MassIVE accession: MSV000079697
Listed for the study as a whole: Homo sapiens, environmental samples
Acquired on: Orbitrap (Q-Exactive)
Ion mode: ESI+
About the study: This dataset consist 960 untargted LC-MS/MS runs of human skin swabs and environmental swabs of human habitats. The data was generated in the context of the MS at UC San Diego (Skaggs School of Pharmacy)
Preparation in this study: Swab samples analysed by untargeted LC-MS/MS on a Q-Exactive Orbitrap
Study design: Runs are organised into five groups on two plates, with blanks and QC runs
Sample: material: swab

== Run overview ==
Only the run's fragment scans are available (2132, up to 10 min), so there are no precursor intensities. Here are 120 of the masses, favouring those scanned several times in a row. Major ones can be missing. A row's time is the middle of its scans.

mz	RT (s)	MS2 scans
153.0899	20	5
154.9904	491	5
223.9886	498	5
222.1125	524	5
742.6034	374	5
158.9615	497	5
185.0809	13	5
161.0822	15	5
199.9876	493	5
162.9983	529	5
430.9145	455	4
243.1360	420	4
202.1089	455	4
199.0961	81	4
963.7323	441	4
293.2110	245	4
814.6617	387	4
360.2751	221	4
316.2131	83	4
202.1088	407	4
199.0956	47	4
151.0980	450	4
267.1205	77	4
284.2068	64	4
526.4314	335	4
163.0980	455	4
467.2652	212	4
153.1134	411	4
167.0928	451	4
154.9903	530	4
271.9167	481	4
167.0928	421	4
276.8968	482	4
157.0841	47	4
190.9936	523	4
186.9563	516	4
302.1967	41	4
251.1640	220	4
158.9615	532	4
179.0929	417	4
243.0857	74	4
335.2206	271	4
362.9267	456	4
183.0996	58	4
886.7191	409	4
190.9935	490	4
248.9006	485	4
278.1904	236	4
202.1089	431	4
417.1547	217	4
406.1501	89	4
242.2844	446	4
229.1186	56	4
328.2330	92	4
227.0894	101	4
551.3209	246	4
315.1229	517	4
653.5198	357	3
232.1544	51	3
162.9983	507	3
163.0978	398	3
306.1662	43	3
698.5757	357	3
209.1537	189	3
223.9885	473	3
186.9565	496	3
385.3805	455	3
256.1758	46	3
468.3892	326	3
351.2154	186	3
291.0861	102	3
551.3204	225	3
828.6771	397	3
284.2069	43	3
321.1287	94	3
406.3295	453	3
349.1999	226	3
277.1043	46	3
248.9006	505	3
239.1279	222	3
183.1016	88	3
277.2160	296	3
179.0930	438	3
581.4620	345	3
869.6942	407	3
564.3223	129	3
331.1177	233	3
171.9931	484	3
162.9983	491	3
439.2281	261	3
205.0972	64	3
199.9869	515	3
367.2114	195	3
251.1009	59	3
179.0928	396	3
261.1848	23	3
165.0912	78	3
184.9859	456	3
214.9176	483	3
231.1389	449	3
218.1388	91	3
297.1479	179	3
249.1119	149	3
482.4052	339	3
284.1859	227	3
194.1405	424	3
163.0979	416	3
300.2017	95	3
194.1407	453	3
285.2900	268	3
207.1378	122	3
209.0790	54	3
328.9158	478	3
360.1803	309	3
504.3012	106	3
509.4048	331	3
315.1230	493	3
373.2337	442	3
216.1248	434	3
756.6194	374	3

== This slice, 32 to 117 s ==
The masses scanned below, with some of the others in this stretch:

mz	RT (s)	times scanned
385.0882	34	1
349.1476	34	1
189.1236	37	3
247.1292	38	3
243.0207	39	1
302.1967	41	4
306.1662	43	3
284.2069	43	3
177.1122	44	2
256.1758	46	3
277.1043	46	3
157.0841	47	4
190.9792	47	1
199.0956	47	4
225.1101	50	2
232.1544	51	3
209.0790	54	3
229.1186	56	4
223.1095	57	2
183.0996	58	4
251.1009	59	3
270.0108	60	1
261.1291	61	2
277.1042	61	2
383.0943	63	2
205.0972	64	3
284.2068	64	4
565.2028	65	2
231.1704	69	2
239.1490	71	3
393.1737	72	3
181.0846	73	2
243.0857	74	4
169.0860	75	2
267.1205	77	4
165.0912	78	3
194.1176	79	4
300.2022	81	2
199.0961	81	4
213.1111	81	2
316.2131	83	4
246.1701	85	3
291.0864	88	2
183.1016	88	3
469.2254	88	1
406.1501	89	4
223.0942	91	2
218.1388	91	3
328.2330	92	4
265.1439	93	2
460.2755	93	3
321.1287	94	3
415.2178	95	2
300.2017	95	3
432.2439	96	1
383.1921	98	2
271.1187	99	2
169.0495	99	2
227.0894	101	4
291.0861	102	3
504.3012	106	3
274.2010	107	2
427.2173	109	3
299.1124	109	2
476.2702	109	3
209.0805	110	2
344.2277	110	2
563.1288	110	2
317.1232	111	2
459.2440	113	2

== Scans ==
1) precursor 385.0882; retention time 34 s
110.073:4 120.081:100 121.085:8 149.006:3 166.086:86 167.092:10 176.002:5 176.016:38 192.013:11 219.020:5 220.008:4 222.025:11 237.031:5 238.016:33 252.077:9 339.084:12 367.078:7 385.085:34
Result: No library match. No confident formula. Precursor loses CH2O2 to 339.084. Small ions: 120.081 C8H10N+. Often a marker: 120.081 (phenylalanine immonium); isomers are possible.

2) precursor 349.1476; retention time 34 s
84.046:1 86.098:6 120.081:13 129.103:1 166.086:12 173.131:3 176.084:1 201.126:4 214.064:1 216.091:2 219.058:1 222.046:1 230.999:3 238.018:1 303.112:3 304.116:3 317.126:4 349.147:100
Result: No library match. No confident formula. Small ions: 120.081 C8H10N+. Often a marker: 120.081 (phenylalanine immonium); isomers are possible.

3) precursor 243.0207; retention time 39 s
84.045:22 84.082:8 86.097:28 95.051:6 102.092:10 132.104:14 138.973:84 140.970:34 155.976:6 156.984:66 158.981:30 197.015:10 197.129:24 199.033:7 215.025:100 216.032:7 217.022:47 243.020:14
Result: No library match. No confident formula. Precursor loses CO to 215.025. Small ions: 84.045 C4H6NO+. Often a marker: 84.045 (glutamate or glutamine fragment); isomers are possible.

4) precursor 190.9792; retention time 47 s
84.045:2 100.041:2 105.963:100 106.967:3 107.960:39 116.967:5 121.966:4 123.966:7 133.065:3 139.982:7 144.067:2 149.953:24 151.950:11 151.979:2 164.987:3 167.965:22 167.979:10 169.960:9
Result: Reads as inorganic or metal-containing ion.

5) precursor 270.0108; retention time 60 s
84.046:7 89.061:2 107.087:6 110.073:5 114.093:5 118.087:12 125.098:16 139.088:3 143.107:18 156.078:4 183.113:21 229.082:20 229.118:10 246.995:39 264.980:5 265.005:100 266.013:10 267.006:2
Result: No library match. No confident formula.

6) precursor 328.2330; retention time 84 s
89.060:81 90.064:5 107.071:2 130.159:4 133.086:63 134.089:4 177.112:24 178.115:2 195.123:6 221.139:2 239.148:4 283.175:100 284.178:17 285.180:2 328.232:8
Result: Tentatively CCOCCOCCOCCOCCOCCOCCO (C14H30O7, [M+NH4]+).
Candidates for C14H30O7 [M+NH4]+, with the chance of each: CCOCCOCCOCCOCCOCCOCCO, p=62% | none of these, p=38%
Assigned peaks: m/z 328.232 C14H34NO7+ (precursor) | m/z 283.175 C12H27O7+ | m/z 239.148 C10H23O6+ | m/z 195.123 C8H19O5+ | m/z 177.112 C8H17O4+ | m/z 133.086 C6H13O3+ | m/z 89.060 C4H9O2+

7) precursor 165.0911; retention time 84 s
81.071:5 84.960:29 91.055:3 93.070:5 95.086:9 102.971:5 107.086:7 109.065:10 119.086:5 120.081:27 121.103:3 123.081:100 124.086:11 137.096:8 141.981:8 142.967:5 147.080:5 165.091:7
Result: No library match. Ranked ion formulas (unconfirmed): C10H13O2+ 0.80. Assuming C10H13O2+: peaks explained: 147.080 C10H11O+, 137.096 C9H13O+, 123.081 C8H11O+, 119.086 C9H11+, 109.065 C7H9O+, 107.086 C8H11+, 95.086 C7H11+, 93.070 C7H9+, 81.071 C6H9+. Precursor loses C2H2O to 123.081.

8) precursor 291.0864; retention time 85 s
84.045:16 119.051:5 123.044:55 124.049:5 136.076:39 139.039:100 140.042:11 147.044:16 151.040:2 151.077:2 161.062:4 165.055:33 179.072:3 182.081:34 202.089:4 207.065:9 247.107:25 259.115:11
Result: Tentatively epicatechin, Oc1cc(O)c2c(c1)OC(c1ccc(O)c(O)c1)C(O)C2 (C15H14O6, [M+H]+).
Candidates for C15H14O6 [M+H]+, with the chance of each: epicatechin, Oc1cc(O)c2c(c1)OC(c1ccc(O)c(O)c1)C(O)C2, p=61% | Oc1cc(O)c(CC2OC2c2ccc(O)c(O)c2)c(O)c1, p=3% | 2-(2,3-dihydroxyphenyl)-3,4-dihydro-2H-chromene-3,5,7-triol, Oc1cc(O)c2c(c1)OC(c1cccc(O)c1O)C(O)C2, p=3% | none of these, p=33%
Assigned peaks: m/z 207.065 C11H11O4+ | m/z 165.055 C9H9O3+ | m/z 147.044 C9H7O2+ | m/z 139.039 C7H7O3+ | m/z 123.044 C7H7O2+

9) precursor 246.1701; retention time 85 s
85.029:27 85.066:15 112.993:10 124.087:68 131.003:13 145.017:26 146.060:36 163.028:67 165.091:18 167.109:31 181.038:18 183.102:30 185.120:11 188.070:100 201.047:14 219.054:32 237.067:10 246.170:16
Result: Tentative composition C12H24NO4+. Some main peaks are unassigned, so the spectrum may be mixed.

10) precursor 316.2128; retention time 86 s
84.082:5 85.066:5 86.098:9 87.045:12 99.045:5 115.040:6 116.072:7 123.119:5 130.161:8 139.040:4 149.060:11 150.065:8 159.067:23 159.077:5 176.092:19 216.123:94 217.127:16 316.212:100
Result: Ion C16H30NO5+, likely [M+H]+ of C16H29NO5; structure open.
Candidates for C16H29NO5 [M+H]+, with the chance of each: COC(=O)CCC(=O)OCCN1C(C)(C)CC(O)CC1(C)C, p=42% | none of these, p=58%
Assigned peaks: m/z 316.212 C16H30NO5+ (precursor) | m/z 216.123 C10H18NO4+ | m/z 176.092 C7H14NO4+ | m/z 159.067 C10H9NO+• | m/z 149.060 C9H9O2+ | m/z 139.040 C7H7O3+ | m/z 87.045 C4H7O2+

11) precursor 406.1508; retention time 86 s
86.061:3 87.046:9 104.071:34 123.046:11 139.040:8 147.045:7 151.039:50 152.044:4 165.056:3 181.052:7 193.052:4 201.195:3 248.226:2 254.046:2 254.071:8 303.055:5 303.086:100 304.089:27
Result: Tentative composition C20H24NO8+. A better scan would help confirm this.
Assigned peaks: m/z 303.086 C16H15O6+ | m/z 151.039 C8H7O3+ | m/z 104.071 C4H10NO2+

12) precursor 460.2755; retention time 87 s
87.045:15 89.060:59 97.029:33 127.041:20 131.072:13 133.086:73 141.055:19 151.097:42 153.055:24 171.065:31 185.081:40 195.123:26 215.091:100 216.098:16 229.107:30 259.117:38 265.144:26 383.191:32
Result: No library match. No confident formula. Small ions: 153.055 C8H9O3+, 151.097 C6H15O4+, 141.055 C7H9O3+, 133.086 C6H13O3+, 97.029 C5H5O2+, 89.060 C4H9O2+. Often a marker: 133.086 (polyethylene glycol unit), 89.060 (polyethylene glycol unit); isomers are possible.

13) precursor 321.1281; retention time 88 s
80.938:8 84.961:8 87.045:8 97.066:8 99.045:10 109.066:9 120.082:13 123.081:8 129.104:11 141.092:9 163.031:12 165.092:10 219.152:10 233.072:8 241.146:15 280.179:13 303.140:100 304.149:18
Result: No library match. No confident formula. Small ions: 165.092 C10H13O2+, 123.081 C8H11O+, 120.082 C8H10N+.

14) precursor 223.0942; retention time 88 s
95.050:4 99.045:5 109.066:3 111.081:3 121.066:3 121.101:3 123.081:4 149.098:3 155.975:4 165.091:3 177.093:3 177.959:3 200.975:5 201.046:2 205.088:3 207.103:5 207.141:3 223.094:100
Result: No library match. No confident formula. Small ions: 123.081 C8H11O+, 121.101 C9H13+, 111.081 C7H11O+, 99.045 C5H7O2+, 95.050 C6H7O+.

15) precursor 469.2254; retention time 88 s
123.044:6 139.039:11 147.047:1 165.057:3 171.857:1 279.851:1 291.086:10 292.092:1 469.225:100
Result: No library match. No confident formula. Small ions: 139.039 C7H7O3+, 123.044 C7H7O2+.

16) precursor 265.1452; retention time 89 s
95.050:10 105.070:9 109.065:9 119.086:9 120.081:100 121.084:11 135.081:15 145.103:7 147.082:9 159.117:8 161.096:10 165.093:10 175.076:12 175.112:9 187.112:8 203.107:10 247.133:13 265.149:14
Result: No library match. No confident formula. Small ions: 159.117 C12H15+, 135.081 C9H11O+, 120.081 C8H10N+, 119.086 C9H11+, 109.065 C7H9O+, 105.070 C8H9+, 95.050 C6H7O+. Often a marker: 120.081 (phenylalanine immonium); isomers are possible.

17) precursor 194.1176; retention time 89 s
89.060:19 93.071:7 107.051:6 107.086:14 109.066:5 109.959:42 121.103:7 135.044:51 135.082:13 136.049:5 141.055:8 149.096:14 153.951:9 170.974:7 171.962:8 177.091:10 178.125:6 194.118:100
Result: Ion formula C11H16NO2+; adduct and structure open.

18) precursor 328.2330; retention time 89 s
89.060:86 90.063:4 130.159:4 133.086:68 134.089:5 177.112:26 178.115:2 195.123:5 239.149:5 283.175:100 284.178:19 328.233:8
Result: Tentatively CCOCCOCCOCCOCCOCCOCCO (C14H30O7, [M+NH4]+). Class: Organooxygen compounds.
Candidates for C14H30O7 [M+NH4]+, with the chance of each: CCOCCOCCOCCOCCOCCOCCO, p=62% | none of these, p=38%
Assigned peaks: m/z 328.233 C14H34NO7+ (precursor) | m/z 283.175 C12H27O7+ | m/z 239.149 C10H23O6+ | m/z 195.123 C8H19O5+ | m/z 177.112 C8H17O4+ | m/z 133.086 C6H13O3+ | m/z 89.060 C4H9O2+

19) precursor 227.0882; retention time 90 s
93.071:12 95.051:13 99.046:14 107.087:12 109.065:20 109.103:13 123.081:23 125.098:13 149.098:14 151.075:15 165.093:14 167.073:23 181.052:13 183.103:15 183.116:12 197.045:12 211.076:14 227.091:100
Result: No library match. No confident formula.

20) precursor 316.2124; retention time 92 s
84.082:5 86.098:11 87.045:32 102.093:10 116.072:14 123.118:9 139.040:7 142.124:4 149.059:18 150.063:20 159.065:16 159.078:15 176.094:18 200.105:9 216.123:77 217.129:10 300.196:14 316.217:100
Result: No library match. Ranked ion formulas (unconfirmed): C16H30NO5+ 0.30. Small ions: 87.045 C4H7O2+.

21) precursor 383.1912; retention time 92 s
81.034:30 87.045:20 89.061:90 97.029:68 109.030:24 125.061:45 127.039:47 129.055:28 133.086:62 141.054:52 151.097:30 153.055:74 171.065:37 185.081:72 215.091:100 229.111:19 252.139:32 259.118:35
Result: Ion C16H31O10+, likely [M+H]+ of C16H30O10; structure open.
Assigned peaks: m/z 185.081 C9H13O4+ | m/z 171.065 C8H11O4+ | m/z 153.055 C8H9O3+ | m/z 151.097 C6H15O4+ | m/z 141.054 C7H9O3+ | m/z 133.086 C6H13O3+ | m/z 129.055 C6H9O3+ | m/z 127.039 C6H7O3+ | m/z 97.029 C5H5O2+ | m/z 81.034 C5H5O+

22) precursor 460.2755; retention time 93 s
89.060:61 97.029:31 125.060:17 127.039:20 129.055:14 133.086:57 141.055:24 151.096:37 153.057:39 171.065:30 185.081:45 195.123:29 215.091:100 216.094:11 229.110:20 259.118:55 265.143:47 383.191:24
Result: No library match. No confident formula. Small ions: 141.055 C7H9O3+, 133.086 C6H13O3+, 129.055 C6H9O3+, 127.039 C6H7O3+, 125.060 C7H9O2+, 97.029 C5H5O2+, 89.060 C4H9O2+. Often a marker: 133.086 (polyethylene glycol unit), 89.060 (polyethylene glycol unit); isomers are possible.

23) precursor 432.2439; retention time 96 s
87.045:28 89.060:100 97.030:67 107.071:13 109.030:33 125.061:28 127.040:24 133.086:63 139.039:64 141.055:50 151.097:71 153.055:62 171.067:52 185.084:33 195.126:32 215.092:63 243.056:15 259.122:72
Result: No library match. No confident formula. Small ions: 153.055 C8H9O3+, 141.055 C7H9O3+, 139.039 C7H7O3+, 133.086 C6H13O3+, 89.060 C4H9O2+. Often a marker: 133.086 (polyethylene glycol unit), 89.060 (polyethylene glycol unit); isomers are possible.

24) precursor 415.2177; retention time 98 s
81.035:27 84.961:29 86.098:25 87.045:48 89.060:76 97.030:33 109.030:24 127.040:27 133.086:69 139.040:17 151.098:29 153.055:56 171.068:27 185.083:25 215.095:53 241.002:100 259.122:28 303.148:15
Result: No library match. No confident formula. Small ions: 153.055 C8H9O3+, 151.098 C7H11N4+, 133.086 C6H13O3+, 89.060 C4H9O2+, 87.045 C4H7O2+. Often a marker: 133.086 (polyethylene glycol unit), 89.060 (polyethylene glycol unit); isomers are possible.

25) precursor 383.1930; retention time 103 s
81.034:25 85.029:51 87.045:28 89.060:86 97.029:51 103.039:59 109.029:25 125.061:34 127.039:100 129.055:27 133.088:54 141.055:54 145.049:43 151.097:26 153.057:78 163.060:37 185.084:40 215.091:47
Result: Ion C16H31O10+, likely [M+H]+ of C16H30O10; structure open.
Assigned peaks: m/z 163.060 C6H11O5+ | m/z 151.097 C6H15O4+ | m/z 145.049 C6H9O4+ | m/z 141.055 C7H9O3+ | m/z 129.055 C6H9O3+ | m/z 127.039 C6H7O3+ | m/z 109.029 C6H5O2+ | m/z 103.039 C4H7O3+ | m/z 97.029 C5H5O2+ | m/z 89.060 C4H9O2+ | m/z 87.045 C4H7O2+ | m/z 85.029 C4H5O2+ | m/z 81.034 C5H5O+

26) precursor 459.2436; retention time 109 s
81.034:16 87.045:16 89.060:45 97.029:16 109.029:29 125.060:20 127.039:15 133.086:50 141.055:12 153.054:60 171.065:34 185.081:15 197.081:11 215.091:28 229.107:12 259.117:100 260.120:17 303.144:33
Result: Tentative composition C19H39O12+. This ion alone may not settle the call.
Assigned peaks: m/z 229.107 C11H17O5+ | m/z 215.091 C10H15O5+ | m/z 197.081 C10H13O4+ | m/z 185.081 C9H13O4+ | m/z 171.065 C8H11O4+ | m/z 153.054 C8H9O3+ | m/z 141.055 C7H9O3+ | m/z 133.086 C6H13O3+ | m/z 127.039 C6H7O3+ | m/z 125.060 C7H9O2+ | m/z 109.029 C6H5O2+ | m/z 97.029 C5H5O2+ | m/z 89.060 C4H9O2+ | m/z 87.045 C4H7O2+ | m/z 81.034 C5H5O+

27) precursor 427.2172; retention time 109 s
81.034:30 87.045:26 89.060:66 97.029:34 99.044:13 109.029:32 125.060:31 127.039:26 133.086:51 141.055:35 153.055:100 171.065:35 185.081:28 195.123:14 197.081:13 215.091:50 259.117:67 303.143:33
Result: Ion C18H35O11+, likely [M+H]+ of C18H34O11; structure open.
Assigned peaks: m/z 215.091 C10H15O5+ | m/z 197.081 C10H13O4+ | m/z 195.123 C8H19O5+ | m/z 185.081 C9H13O4+ | m/z 171.065 C8H11O4+ | m/z 153.055 C8H9O3+ | m/z 141.055 C7H9O3+ | m/z 133.086 C6H13O3+ | m/z 127.039 C6H7O3+ | m/z 125.060 C7H9O2+ | m/z 109.029 C6H5O2+ | m/z 99.044 C5H7O2+ | m/z 97.029 C5H5O2+ | m/z 89.060 C4H9O2+ | m/z 87.045 C4H7O2+ | m/z 81.034 C5H5O+

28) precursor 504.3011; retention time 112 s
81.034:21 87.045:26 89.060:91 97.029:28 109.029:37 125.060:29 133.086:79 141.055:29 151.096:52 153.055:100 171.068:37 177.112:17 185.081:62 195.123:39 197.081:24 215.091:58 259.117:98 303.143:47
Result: Tentative composition C21H46NO12+.
Assigned peaks: m/z 259.117 C12H19O6+ | m/z 215.091 C10H15O5+ | m/z 197.081 C10H13O4+ | m/z 195.123 C8H19O5+ | m/z 185.081 C9H13O4+ | m/z 177.112 C8H17O4+ | m/z 171.068 C11H9NO+• | m/z 153.055 C8H9O3+ | m/z 151.096 C6H15O4+ | m/z 141.055 C7H9O3+ | m/z 133.086 C6H13O3+ | m/z 125.060 C7H9O2+ | m/z 109.029 C6H5O2+ | m/z 97.029 C5H5O2+ | m/z 89.060 C4H9O2+ | m/z 87.045 C4H7O2+ | m/z 81.034 C5H5O+

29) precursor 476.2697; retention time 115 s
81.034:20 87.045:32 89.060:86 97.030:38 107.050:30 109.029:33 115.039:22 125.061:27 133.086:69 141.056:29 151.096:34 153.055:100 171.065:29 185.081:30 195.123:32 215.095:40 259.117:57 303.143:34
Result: Tentative composition C19H42NO12+. A better scan would help confirm this.
Assigned peaks: m/z 259.117 C12H19O6+ | m/z 215.095 C13H13NO2+• | m/z 195.123 C8H19O5+ | m/z 185.081 C9H13O4+ | m/z 171.065 C8H11O4+ | m/z 153.055 C8H9O3+ | m/z 151.096 C6H15O4+ | m/z 133.086 C6H13O3+ | m/z 115.039 C5H7O3+ | m/z 109.029 C6H5O2+ | m/z 107.050 C7H7O+ | m/z 89.060 C4H9O2+ | m/z 87.045 C4H7O2+ | m/z 81.034 C5H5O+

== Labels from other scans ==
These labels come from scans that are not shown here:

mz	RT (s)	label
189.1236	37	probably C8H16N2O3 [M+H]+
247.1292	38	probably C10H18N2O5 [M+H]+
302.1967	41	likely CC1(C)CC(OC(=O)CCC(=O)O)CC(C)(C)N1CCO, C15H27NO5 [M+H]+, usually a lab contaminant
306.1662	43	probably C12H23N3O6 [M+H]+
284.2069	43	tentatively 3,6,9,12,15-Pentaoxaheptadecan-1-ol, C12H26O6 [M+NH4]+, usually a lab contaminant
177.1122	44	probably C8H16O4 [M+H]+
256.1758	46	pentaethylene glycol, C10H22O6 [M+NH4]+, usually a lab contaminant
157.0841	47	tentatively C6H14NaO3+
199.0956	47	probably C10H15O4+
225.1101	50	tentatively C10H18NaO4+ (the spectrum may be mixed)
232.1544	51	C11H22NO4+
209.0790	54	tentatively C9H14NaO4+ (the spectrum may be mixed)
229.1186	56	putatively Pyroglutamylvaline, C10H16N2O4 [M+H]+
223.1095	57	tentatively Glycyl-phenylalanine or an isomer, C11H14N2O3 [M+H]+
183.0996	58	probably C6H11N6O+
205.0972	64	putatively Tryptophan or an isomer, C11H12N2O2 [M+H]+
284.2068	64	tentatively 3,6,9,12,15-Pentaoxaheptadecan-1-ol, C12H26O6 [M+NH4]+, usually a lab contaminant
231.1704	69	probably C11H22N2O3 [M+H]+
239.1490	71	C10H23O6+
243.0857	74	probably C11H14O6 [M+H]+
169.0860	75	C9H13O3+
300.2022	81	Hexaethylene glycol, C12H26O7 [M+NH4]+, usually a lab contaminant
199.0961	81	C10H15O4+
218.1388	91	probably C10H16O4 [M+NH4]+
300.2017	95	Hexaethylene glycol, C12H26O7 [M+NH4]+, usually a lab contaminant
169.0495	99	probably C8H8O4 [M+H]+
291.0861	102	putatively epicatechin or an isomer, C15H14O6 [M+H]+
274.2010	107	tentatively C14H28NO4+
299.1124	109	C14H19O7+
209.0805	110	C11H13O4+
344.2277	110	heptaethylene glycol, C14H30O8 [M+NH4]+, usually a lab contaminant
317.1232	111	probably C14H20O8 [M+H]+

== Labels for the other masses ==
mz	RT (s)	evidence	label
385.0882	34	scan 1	unlabelled
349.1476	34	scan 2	unlabelled
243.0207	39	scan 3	unlabelled
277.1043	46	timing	probably [M+K]+ of the molecule that gives 256.1758 (pentaethylene glycol), usually a lab contaminant
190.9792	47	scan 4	probably an inorganic or metal-containing ion
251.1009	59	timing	probably [M+Na]+ of the molecule that gives 229.1186 (putatively Pyroglutamylvaline)
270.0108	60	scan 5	unlabelled
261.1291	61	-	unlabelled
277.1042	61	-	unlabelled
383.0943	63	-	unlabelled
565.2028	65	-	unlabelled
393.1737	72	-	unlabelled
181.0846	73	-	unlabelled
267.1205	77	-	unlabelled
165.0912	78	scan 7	unlabelled
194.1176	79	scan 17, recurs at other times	probably C11H16NO2+ (perhaps background, or a peak's tail)
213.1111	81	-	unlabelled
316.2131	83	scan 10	probably C16H29NO5 [M+H]+
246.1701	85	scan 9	tentatively C12H24NO4+ (the spectrum may be mixed)
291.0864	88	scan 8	tentatively epicatechin, C15H14O6 [M+H]+
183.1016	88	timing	probably [M+H-H2O]+ of the molecule that gives 218.1388 (C10H16O4)
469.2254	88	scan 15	unlabelled
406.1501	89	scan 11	tentatively C20H24NO8+
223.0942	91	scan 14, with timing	probably [M+Na]+ of the molecule that gives 218.1388 (C10H16O4)
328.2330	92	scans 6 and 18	tentatively CCOCCOCCOCCOCCOCCOCCO, C14H30O7 [M+NH4]+, usually a lab contaminant
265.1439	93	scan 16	unlabelled
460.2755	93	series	probably a PEG-type polymer or detergent, one of a series with steps of C2H4O
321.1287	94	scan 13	unlabelled
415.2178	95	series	probably a PEG-type polymer or detergent, one of a series with steps of C2H4O
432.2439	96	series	probably a PEG-type polymer or detergent, one of a series with steps of C2H4O
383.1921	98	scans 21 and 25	probably C16H30O10 [M+H]+, in a PEG-type series, so probably a contaminant
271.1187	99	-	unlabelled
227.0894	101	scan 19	unlabelled
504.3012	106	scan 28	tentatively C21H46NO12+, in a PEG-type series, so probably a contaminant
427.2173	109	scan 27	probably C18H34O11 [M+H]+, in a PEG-type series, so probably a contaminant
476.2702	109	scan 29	tentatively C19H42NO12+, in a PEG-type series, so probably a contaminant
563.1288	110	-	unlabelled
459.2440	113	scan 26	tentatively C19H39O12+, in a PEG-type series, so probably a contaminant

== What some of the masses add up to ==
- At 46 s, 2 masses probably come from one molecule, pentaethylene glycol (C10H22O6), usually a lab contaminant: 256.1758 [M+NH4]+ and 277.1043 [M+K]+.
- At 56 s, 2 masses probably come from one molecule, putatively Pyroglutamylvaline (C10H16N2O4): 229.1186 [M+H]+ and 251.1009 [M+Na]+.
- At 91 s, 3 masses probably come from one molecule, C10H16O4: 218.1388 [M+NH4]+, 223.0942 [M+Na]+ and 183.1016 [M+H-H2O]+.